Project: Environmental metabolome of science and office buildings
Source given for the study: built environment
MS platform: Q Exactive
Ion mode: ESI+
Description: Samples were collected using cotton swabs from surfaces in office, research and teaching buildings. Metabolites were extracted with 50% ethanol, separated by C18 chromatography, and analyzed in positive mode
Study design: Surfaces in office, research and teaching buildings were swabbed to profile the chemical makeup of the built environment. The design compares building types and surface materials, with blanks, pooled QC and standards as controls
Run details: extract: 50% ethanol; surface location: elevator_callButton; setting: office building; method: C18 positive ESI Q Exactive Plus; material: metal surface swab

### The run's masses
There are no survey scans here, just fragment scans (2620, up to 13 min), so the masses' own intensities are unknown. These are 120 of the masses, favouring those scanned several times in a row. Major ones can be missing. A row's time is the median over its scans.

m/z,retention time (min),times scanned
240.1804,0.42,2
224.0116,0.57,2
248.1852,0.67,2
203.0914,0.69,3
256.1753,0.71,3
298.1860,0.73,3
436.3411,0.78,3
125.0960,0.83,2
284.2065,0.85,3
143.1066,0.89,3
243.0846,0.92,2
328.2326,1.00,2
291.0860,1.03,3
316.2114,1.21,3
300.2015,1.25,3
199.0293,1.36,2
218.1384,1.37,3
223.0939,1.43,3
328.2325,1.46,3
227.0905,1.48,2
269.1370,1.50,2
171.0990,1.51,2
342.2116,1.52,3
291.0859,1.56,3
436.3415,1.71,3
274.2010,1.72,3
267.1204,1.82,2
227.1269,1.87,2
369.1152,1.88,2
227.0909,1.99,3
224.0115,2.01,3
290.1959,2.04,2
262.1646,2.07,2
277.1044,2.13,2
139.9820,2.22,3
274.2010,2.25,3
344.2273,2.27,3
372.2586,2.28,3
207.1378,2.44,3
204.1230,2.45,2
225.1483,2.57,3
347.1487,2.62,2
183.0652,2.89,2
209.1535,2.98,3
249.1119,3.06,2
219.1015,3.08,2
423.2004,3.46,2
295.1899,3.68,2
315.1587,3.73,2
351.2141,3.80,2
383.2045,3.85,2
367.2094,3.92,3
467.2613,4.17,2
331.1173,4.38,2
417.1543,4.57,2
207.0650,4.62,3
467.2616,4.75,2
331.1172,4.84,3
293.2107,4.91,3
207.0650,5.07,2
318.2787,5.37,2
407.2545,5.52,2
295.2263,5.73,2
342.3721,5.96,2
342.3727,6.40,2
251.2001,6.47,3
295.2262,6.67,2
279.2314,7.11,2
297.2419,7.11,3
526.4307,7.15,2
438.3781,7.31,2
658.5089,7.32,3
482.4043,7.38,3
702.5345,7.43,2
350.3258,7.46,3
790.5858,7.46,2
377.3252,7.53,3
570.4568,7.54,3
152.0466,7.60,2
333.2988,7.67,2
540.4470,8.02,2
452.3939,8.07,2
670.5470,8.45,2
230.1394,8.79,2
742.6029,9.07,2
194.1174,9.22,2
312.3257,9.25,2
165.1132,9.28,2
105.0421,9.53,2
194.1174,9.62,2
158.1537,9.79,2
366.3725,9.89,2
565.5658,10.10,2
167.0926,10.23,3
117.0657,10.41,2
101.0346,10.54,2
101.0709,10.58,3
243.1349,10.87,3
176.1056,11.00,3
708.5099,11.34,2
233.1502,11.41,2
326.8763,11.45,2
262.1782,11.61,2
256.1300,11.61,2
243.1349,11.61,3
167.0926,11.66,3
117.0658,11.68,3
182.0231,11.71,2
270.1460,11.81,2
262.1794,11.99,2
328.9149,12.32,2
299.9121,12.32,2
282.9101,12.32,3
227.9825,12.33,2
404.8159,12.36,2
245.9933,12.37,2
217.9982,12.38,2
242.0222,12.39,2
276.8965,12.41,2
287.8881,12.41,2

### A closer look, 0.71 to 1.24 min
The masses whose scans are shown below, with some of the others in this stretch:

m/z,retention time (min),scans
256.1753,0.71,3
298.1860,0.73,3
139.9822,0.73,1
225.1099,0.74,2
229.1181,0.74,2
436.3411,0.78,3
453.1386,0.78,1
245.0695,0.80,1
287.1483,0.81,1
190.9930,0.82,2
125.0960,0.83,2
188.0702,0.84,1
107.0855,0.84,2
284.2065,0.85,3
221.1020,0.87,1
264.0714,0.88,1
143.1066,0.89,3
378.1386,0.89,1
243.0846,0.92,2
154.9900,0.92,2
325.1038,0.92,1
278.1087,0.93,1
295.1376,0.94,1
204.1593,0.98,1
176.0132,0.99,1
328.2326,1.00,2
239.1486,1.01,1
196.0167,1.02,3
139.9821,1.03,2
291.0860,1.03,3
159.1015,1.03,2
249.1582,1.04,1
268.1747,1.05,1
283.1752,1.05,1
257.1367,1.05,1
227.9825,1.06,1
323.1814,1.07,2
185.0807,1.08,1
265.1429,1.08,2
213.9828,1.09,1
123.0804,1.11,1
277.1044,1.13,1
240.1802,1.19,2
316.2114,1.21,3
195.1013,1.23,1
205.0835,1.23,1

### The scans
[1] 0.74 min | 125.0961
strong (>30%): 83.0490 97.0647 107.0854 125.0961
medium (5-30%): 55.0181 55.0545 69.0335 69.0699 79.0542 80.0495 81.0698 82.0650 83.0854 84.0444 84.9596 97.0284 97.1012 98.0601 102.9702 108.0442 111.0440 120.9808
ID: Composition C8H13O+; not identified further. Possibly formed in the source. (p = 1.00).
Annotated peaks: 55.0181: C3H3O+ (loss of C5H10); 55.0545: C4H7+ (loss of C4H6O); 69.0335: C4H5O+ (loss of C4H8); 69.0699: C5H9+ (loss of C3H4O); 79.0542: C6H7+ (loss of C2H6O); 81.0698: C6H9+ (loss of C2H4O); 83.0490: C5H7O+ (loss of C3H6); 83.0854: C6H11+ (loss of C2H2O); 97.0647: C6H9O+ (loss of C2H4); 97.1012: C7H13+ (loss of CO); 107.0854: C8H11+ (loss of H2O); 125.0961: precursor

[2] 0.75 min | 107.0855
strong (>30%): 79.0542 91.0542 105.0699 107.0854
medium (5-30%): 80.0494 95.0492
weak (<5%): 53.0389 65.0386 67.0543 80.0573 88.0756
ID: Composition C8H11+; not identified further. (p = 1.00).
Annotated peaks: 53.0389: C4H5+ (loss of C4H6); 65.0386: C5H5+ (loss of C3H6); 67.0543: C5H7+ (loss of C3H4); 79.0542: C6H7+ (loss of C2H4); 91.0542: C7H7+ (loss of CH4); 107.0854: precursor
Structure candidates for C8H12O [M+H-H2O]+, most likely first: 0.07 2,5-dimethylcyclohexa-2,4-dien-1-ol, CC1=CC=C(C)C(O)C1; 0.06 1,5-dimethylcyclohexa-2,4-dien-1-ol, CC1=CC=CC(C)(O)C1; 0.05 1,4-dimethylcyclohexa-2,4-dien-1-ol, CC1=CCC(C)(O)C=C1; 0.82 something else

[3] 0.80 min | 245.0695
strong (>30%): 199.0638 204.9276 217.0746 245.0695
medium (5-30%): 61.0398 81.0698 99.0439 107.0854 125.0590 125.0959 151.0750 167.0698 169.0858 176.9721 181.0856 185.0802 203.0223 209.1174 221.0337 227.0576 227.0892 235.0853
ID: Likely metal adduct ion. A better scan would help confirm this. (p = 0.83)

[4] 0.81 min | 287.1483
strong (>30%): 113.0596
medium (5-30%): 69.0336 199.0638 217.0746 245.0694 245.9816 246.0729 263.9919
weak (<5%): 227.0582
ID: [M+H]+ of C14H22O6, probably C=C(C)C(=O)OCCOCCOCCOC(=O)C(=C)C. (p = 0.74).
Annotated peaks: 69.0336: C4H5O+ (piece *C(=O)C(=C)C); 113.0596: C6H9O2+ (piece *CCOC(=O)C(=C)C)
Structure candidates for C14H22O6 [M+H]+, most likely first: 0.74 C=C(C)C(=O)OCCOCCOCCOC(=O)C(=C)C; 0.26 something else

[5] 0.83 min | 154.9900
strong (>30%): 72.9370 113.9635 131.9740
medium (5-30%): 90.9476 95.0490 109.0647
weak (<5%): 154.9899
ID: Likely inorganic or metal-containing ion. (p = 0.80)

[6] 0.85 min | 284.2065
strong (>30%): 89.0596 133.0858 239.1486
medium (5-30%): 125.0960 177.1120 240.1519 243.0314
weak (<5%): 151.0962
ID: Tentatively 3,6,9,12,15-Pentaoxaheptadecan-1-ol, CCOCCOCCOCCOCCOCCO (C12H26O6, [M+NH4]+). (p = 0.54).
Annotated peaks: 89.0596: C4H9O2+; 125.0960: C8H13O+; 133.0858: C6H13O3+; 151.0962: C6H15O4+; 239.1486: C10H23O6+ (loss of C2H7N)
Structure candidates for C12H26O6 [M+NH4]+, most likely first: 0.54 3,6,9,12,15-Pentaoxaheptadecan-1-ol, CCOCCOCCOCCOCCOCCO; 0.46 something else

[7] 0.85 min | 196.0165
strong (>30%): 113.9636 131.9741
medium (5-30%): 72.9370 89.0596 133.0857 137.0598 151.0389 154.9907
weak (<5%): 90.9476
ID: Likely iron adduct ion: FeC6H10N3O+. (p = 0.73)

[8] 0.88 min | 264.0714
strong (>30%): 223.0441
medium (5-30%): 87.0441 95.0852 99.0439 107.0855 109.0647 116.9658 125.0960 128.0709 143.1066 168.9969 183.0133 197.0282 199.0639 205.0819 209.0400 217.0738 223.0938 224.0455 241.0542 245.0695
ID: Tentative composition C9H14NO8+. A better scan would help confirm this. (p = 0.86).
Annotated peaks: 87.0441: C4H7O2+; 95.0852: C7H11+; 99.0439: C5H7O2+; 109.0647: C7H9O+; 128.0709: C6H10NO2+; 183.0133: C4H7O8+ (loss of C5H7N); 197.0282: C5H9O8+ (loss of C4H5N); 223.0441: C7H11O8+ (loss of C2H3N)

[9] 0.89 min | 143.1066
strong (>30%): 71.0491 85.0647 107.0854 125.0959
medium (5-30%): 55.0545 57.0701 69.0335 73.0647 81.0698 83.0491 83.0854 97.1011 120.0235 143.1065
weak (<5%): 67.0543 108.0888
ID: C8H15O2+; most likely C8H14O2 as [M+H]+. No structure assigned. (p = 0.89).
Annotated peaks: 55.0545: C4H7+ (loss of C4H8O2); 57.0701: C4H9+ (loss of C4H6O2); 67.0543: C5H7+ (loss of C3H8O2); 69.0335: C4H5O+ (loss of C4H10O); 71.0491: C4H7O+ (loss of C4H8O); 73.0647: C4H9O+ (loss of C4H6O); 81.0698: C6H9+ (loss of C2H6O2); 83.0491: C5H7O+ (loss of C3H8O); 83.0854: C6H11+ (loss of C2H4O2); 85.0647: C5H9O+ (loss of C3H6O); 97.1011: C7H13+ (loss of CH2O2); 107.0854: C8H11+ (loss of 2 H2O); 125.0959: C8H13O+ (loss of H2O); 143.1065: precursor

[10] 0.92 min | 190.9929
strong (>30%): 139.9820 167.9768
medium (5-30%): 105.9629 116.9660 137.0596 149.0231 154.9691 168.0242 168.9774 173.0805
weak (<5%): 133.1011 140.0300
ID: Likely inorganic or metal-containing ion. (p = 0.80)

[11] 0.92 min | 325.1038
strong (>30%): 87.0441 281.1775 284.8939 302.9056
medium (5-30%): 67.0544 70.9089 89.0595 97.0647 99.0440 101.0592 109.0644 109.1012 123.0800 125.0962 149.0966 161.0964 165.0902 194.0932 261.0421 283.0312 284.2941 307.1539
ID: Small ions: 125.0962 C8H13O+, 123.0800 C8H11O+, 109.1012 C8H13+, 109.0644 C7H9O+, 101.0592 C5H9O2+, 99.0440 C5H7O2+, 97.0647 C6H9O+, 89.0595 C4H9O2+, 87.0441 C4H7O2+, 67.0544 C5H7+. No confident formula. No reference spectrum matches.

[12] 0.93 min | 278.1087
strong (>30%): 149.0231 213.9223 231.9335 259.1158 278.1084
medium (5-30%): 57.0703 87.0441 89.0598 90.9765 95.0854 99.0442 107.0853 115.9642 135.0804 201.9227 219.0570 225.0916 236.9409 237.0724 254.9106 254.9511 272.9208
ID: Small ions: 57.0703 C4H9+. No confident formula. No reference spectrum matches.

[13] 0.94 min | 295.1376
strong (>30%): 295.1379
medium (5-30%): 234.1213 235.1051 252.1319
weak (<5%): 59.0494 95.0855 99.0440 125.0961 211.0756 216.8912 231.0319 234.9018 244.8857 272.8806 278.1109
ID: Tentative composition C11H20N4NaO4+. (p = 0.51).
Annotated peaks: 59.0494: C3H7O+; 95.0855: C7H11+; 99.0440: C5H7O2+; 125.0961: C8H13O+; 234.1213: C10H17N3NaO2+ (loss of CH3NO2); 235.1051: C10H16N2NaO3+ (loss of CH4N2O); 252.1319: C10H19N3NaO3+ (loss of HNCO); 278.1109: C11H17N3NaO4+ (loss of NH3); 295.1379: precursor

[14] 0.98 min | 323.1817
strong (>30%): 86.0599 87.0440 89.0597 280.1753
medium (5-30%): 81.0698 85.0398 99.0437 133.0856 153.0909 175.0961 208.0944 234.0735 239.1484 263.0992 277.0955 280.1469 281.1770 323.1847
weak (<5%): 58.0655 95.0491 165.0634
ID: Precursor loses HNCO to 280.1753. Small ions: 153.0909 C9H13O2+, 133.0856 C6H13O3+, 99.0437 C5H7O2+, 89.0597 C4H9O2+, 87.0440 C4H7O2+, 86.0599 C4H8NO+, 85.0398 C3H5N2O+, 81.0698 C6H9+. No confident formula. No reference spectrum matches.

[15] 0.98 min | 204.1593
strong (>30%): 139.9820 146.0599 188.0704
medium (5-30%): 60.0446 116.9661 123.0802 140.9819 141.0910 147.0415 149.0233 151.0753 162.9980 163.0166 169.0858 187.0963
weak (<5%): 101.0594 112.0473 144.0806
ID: Tentative composition C10H22NO3+. A better scan would help confirm this. Some main peaks are unassigned, so the spectrum may be mixed.

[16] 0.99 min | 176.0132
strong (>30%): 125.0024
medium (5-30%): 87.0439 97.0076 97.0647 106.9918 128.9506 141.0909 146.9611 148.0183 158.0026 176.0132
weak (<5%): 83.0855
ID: Precursor loses H2O to 158.0026. No confident formula. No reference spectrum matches.

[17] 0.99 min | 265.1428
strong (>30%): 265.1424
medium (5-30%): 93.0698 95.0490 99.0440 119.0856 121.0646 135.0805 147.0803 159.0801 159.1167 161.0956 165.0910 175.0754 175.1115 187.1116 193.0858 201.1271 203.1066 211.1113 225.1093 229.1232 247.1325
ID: C15H21O4+; most likely C15H20O4 as [M+H]+. No structure assigned. (p = 0.84).
Annotated peaks: 93.0698: C7H9+; 95.0490: C6H7O+; 99.0440: C5H7O2+; 119.0856: C9H11+; 121.0646: C8H9O+; 135.0805: C9H11O+; 147.0803: C10H11O+; 159.0801: C11H11O+; 159.1167: C12H15+; 161.0956: C11H13O+; 165.0910: C10H13O2+; 175.0754: C11H11O2+ (loss of C4H10O2); 175.1115: C12H15O+ (loss of C3H6O3); 187.1116: C13H15O+ (loss of C2H6O3); 193.0858: C11H13O3+ (loss of C4H8O); 201.1271: C14H17O+ (loss of CH2O2 + H2O); 203.1066: C13H15O2+ (loss of C2H6O2); 211.1113: C15H15O+ (loss of 3 H2O); 247.1325: C15H19O3+ (loss of H2O); 265.1424: precursor

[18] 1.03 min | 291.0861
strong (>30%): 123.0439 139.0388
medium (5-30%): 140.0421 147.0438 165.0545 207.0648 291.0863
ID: Putatively epicatechin (C15H14O6, [M+H]+): Oc1cc(O)c2c(c1)OC(c1ccc(O)c(O)c1)C(O)C2 Alternative with the same formula: 3`,4,4`,5,7-Pentahydroxyflavan (Oc1cc(O)c2c(c1)OC(c1ccc(O)c(O)c1)CC2O).
Annotated peaks: 123.0439: C7H7O2+; 139.0388: C7H7O3+; 147.0438: C9H7O2+; 165.0545: C9H9O3+; 207.0648: C11H11O4+ (loss of C4H4O2); 291.0863: precursor

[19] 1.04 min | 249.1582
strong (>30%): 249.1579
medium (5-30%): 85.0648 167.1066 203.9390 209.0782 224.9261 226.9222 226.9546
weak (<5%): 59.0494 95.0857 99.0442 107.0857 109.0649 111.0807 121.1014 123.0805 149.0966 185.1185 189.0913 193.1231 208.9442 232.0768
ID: Small ions: 167.1066 C10H15O2+, 123.0805 C8H11O+, 121.1014 C9H13+, 111.0807 C7H11O+, 109.0649 C7H9O+, 107.0857 C8H11+, 99.0442 C5H7O2+, 95.0857 C7H11+, 85.0648 C5H9O+, 59.0494 C3H7O+. No confident formula. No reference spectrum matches.

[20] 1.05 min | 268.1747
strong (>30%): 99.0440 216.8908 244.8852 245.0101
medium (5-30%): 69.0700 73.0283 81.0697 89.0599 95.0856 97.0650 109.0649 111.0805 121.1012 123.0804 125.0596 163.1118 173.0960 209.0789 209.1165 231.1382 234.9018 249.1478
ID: Tentative composition C11H26NO6+. A better scan would help confirm this.

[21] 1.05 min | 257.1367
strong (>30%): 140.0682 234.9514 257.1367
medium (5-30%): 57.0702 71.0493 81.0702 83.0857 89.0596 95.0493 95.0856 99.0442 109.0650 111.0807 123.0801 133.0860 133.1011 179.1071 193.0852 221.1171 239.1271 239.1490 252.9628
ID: Precursor loses H2O to 239.1271. Small ions: 133.1011 C10H13+, 133.0860 C6H13O3+, 123.0801 C8H11O+, 111.0807 C7H11O+, 109.0650 C7H9O+, 99.0442 C5H7O2+, 95.0856 C7H11+, 95.0493 C6H7O+, 89.0596 C4H9O2+, 83.0857 C6H11+, 81.0702 C6H9+, 71.0493 C4H7O+, 57.0702 C4H9+. No confident formula. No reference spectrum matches.

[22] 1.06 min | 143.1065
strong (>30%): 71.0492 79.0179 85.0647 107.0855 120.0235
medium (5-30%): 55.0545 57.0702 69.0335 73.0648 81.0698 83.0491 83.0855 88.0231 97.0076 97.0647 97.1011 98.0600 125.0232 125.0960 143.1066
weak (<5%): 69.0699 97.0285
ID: Composition C8H15O2+; not identified further. (p = 1.00).
Annotated peaks: 55.0545: C4H7+ (loss of C4H8O2); 57.0702: C4H9+ (loss of C4H6O2); 69.0335: C4H5O+ (loss of C4H10O); 69.0699: C5H9+ (loss of C3H6O2); 71.0492: C4H7O+ (loss of C4H8O); 73.0648: C4H9O+ (loss of C4H6O); 81.0698: C6H9+ (loss of C2H6O2); 83.0491: C5H7O+ (loss of C3H8O); 83.0855: C6H11+ (loss of C2H4O2); 85.0647: C5H9O+ (loss of C3H6O); 97.0647: C6H9O+ (loss of C2H6O); 97.1011: C7H13+ (loss of CH2O2); 107.0855: C8H11+ (loss of 2 H2O); 125.0960: C8H13O+ (loss of H2O); 143.1066: precursor

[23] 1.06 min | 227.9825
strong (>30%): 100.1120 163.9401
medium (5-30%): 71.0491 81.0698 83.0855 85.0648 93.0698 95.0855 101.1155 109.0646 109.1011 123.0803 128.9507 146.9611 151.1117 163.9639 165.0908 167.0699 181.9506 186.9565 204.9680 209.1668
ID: Likely iron adduct ion: FeC6H8N2O4+. (p = 0.81)

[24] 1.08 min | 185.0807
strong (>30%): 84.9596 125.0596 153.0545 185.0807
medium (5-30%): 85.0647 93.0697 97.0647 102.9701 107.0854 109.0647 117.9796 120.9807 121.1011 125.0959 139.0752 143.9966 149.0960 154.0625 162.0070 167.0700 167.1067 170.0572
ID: C9H13O4+; most likely C9H12O4 as [M+H]+. No structure assigned. (p = 0.79).
Annotated peaks: 85.0647: C5H9O+; 93.0697: C7H9+ (loss of C2H4O4); 97.0647: C6H9O+ (loss of C3H4O3); 107.0854: C8H11+ (loss of CH2O4); 109.0647: C7H9O+ (loss of C2H4O3); 125.0596: C7H9O2+ (loss of C2H4O2); 139.0752: C8H11O2+ (loss of CH2O2); 153.0545: C8H9O3+ (loss of CH4O); 154.0625: C8H10O3+•; 167.0700: C9H11O3+ (loss of H2O); 185.0807: precursor

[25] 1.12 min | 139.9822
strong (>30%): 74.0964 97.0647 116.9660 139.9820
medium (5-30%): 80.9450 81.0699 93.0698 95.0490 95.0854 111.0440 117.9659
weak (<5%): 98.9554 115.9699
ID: No confident formula. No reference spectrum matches.

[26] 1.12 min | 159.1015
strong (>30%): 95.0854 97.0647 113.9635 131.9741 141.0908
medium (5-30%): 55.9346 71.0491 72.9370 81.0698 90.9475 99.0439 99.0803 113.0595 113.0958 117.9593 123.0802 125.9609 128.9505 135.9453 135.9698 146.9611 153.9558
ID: C8H15O3+; most likely C8H14O3 as [M+H]+. No structure assigned. (p = 0.96).
Annotated peaks: 71.0491: C4H7O+ (loss of C4H8O2); 81.0698: C6H9+ (loss of C2H6O3); 95.0854: C7H11+ (loss of CH2O2 + H2O); 97.0647: C6H9O+ (loss of C2H6O2); 99.0439: C5H7O2+ (loss of C3H8O); 99.0803: C6H11O+ (loss of C2H4O2); 113.0595: C6H9O2+ (loss of C2H6O); 113.0958: C7H13O+ (loss of CH2O2); 123.0802: C8H11O+ (loss of 2 H2O); 141.0908: C8H13O2+ (loss of H2O)

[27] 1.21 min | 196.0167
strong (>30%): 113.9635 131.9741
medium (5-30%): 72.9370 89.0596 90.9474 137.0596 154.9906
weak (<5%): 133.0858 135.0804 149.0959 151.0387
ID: Likely iron adduct ion: FeC6H10N3O+. (p = 0.73)

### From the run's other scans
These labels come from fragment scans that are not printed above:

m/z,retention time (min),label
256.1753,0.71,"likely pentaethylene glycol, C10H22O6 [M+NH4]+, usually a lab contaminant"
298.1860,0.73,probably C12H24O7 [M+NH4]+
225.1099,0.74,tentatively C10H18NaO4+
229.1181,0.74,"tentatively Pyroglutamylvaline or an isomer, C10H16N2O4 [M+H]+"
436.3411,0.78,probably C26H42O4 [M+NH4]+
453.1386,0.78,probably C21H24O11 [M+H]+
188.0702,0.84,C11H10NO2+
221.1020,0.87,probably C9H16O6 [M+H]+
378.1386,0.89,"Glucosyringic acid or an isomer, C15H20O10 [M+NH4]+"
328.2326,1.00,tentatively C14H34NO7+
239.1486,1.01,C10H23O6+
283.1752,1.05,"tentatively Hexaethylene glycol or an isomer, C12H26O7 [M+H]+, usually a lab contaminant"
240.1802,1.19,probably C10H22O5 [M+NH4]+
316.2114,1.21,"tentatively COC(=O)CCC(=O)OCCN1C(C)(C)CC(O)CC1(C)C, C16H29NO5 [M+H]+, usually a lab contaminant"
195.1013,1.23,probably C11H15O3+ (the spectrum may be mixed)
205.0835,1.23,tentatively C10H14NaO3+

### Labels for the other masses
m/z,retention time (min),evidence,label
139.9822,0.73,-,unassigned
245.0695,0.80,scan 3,probably a metal adduct ion
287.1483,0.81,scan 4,"likely C=C(C)C(=O)OCCOCCOCCOC(=O)C(=C)C, C14H22O6 [M+H]+, usually a lab contaminant"
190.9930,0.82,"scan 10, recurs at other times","probably an inorganic or metal-containing ion (perhaps background, or a peak's tail)"
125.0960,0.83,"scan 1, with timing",probably [M+H-H2O]+ of the molecule that gives 143.1066 (C8H14O2)
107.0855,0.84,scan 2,C8H11+
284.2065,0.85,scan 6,"tentatively 3,6,9,12,15-Pentaoxaheptadecan-1-ol, C12H26O6 [M+NH4]+, usually a lab contaminant"
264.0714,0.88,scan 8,tentatively C9H14NO8+
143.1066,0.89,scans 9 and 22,probably C8H14O2 [M+H]+
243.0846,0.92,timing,probably [M+Na]+ of the molecule that gives 221.1020 (C9H16O6)
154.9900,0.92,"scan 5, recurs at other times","probably an inorganic or metal-containing ion (perhaps background, or a peak's tail)"
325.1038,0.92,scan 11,unassigned
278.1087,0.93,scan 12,unassigned
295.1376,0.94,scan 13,tentatively C11H20N4NaO4+
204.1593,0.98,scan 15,tentatively C10H22NO3+ (the spectrum may be mixed)
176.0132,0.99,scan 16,unassigned
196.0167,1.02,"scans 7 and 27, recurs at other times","probably an iron adduct ion (perhaps background, or a peak's tail)"
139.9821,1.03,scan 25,unassigned
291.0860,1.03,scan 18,"putatively epicatechin or an isomer, C15H14O6 [M+H]+"
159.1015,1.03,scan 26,probably C8H14O3 [M+H]+
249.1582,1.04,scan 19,unassigned
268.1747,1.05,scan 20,tentatively C11H26NO6+
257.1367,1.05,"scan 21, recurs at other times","unassigned (perhaps background, or a peak's tail)"
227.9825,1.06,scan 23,probably an iron adduct ion
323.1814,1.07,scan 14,unassigned
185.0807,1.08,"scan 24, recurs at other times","probably C9H12O4 [M+H]+ (perhaps background, or a peak's tail)"
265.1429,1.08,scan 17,probably C15H20O4 [M+H]+
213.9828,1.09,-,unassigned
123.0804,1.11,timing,probably [M+H-2H2O]+ of the molecule that gives 159.1015 (C8H14O3)
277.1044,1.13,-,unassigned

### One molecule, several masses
- At 0.87 min, 2 masses probably come from one molecule, C9H16O6: 221.1020 [M+H]+ and 243.0846 [M+Na]+.
- At 0.89 min, 2 masses probably come from one molecule, C8H14O2: 143.1066 [M+H]+ and 125.0960 [M+H-H2O]+.
- At 1.03 min, 2 masses probably come from one molecule, C8H14O3: 159.1015 [M+H]+ and 123.0804 [M+H-2H2O]+.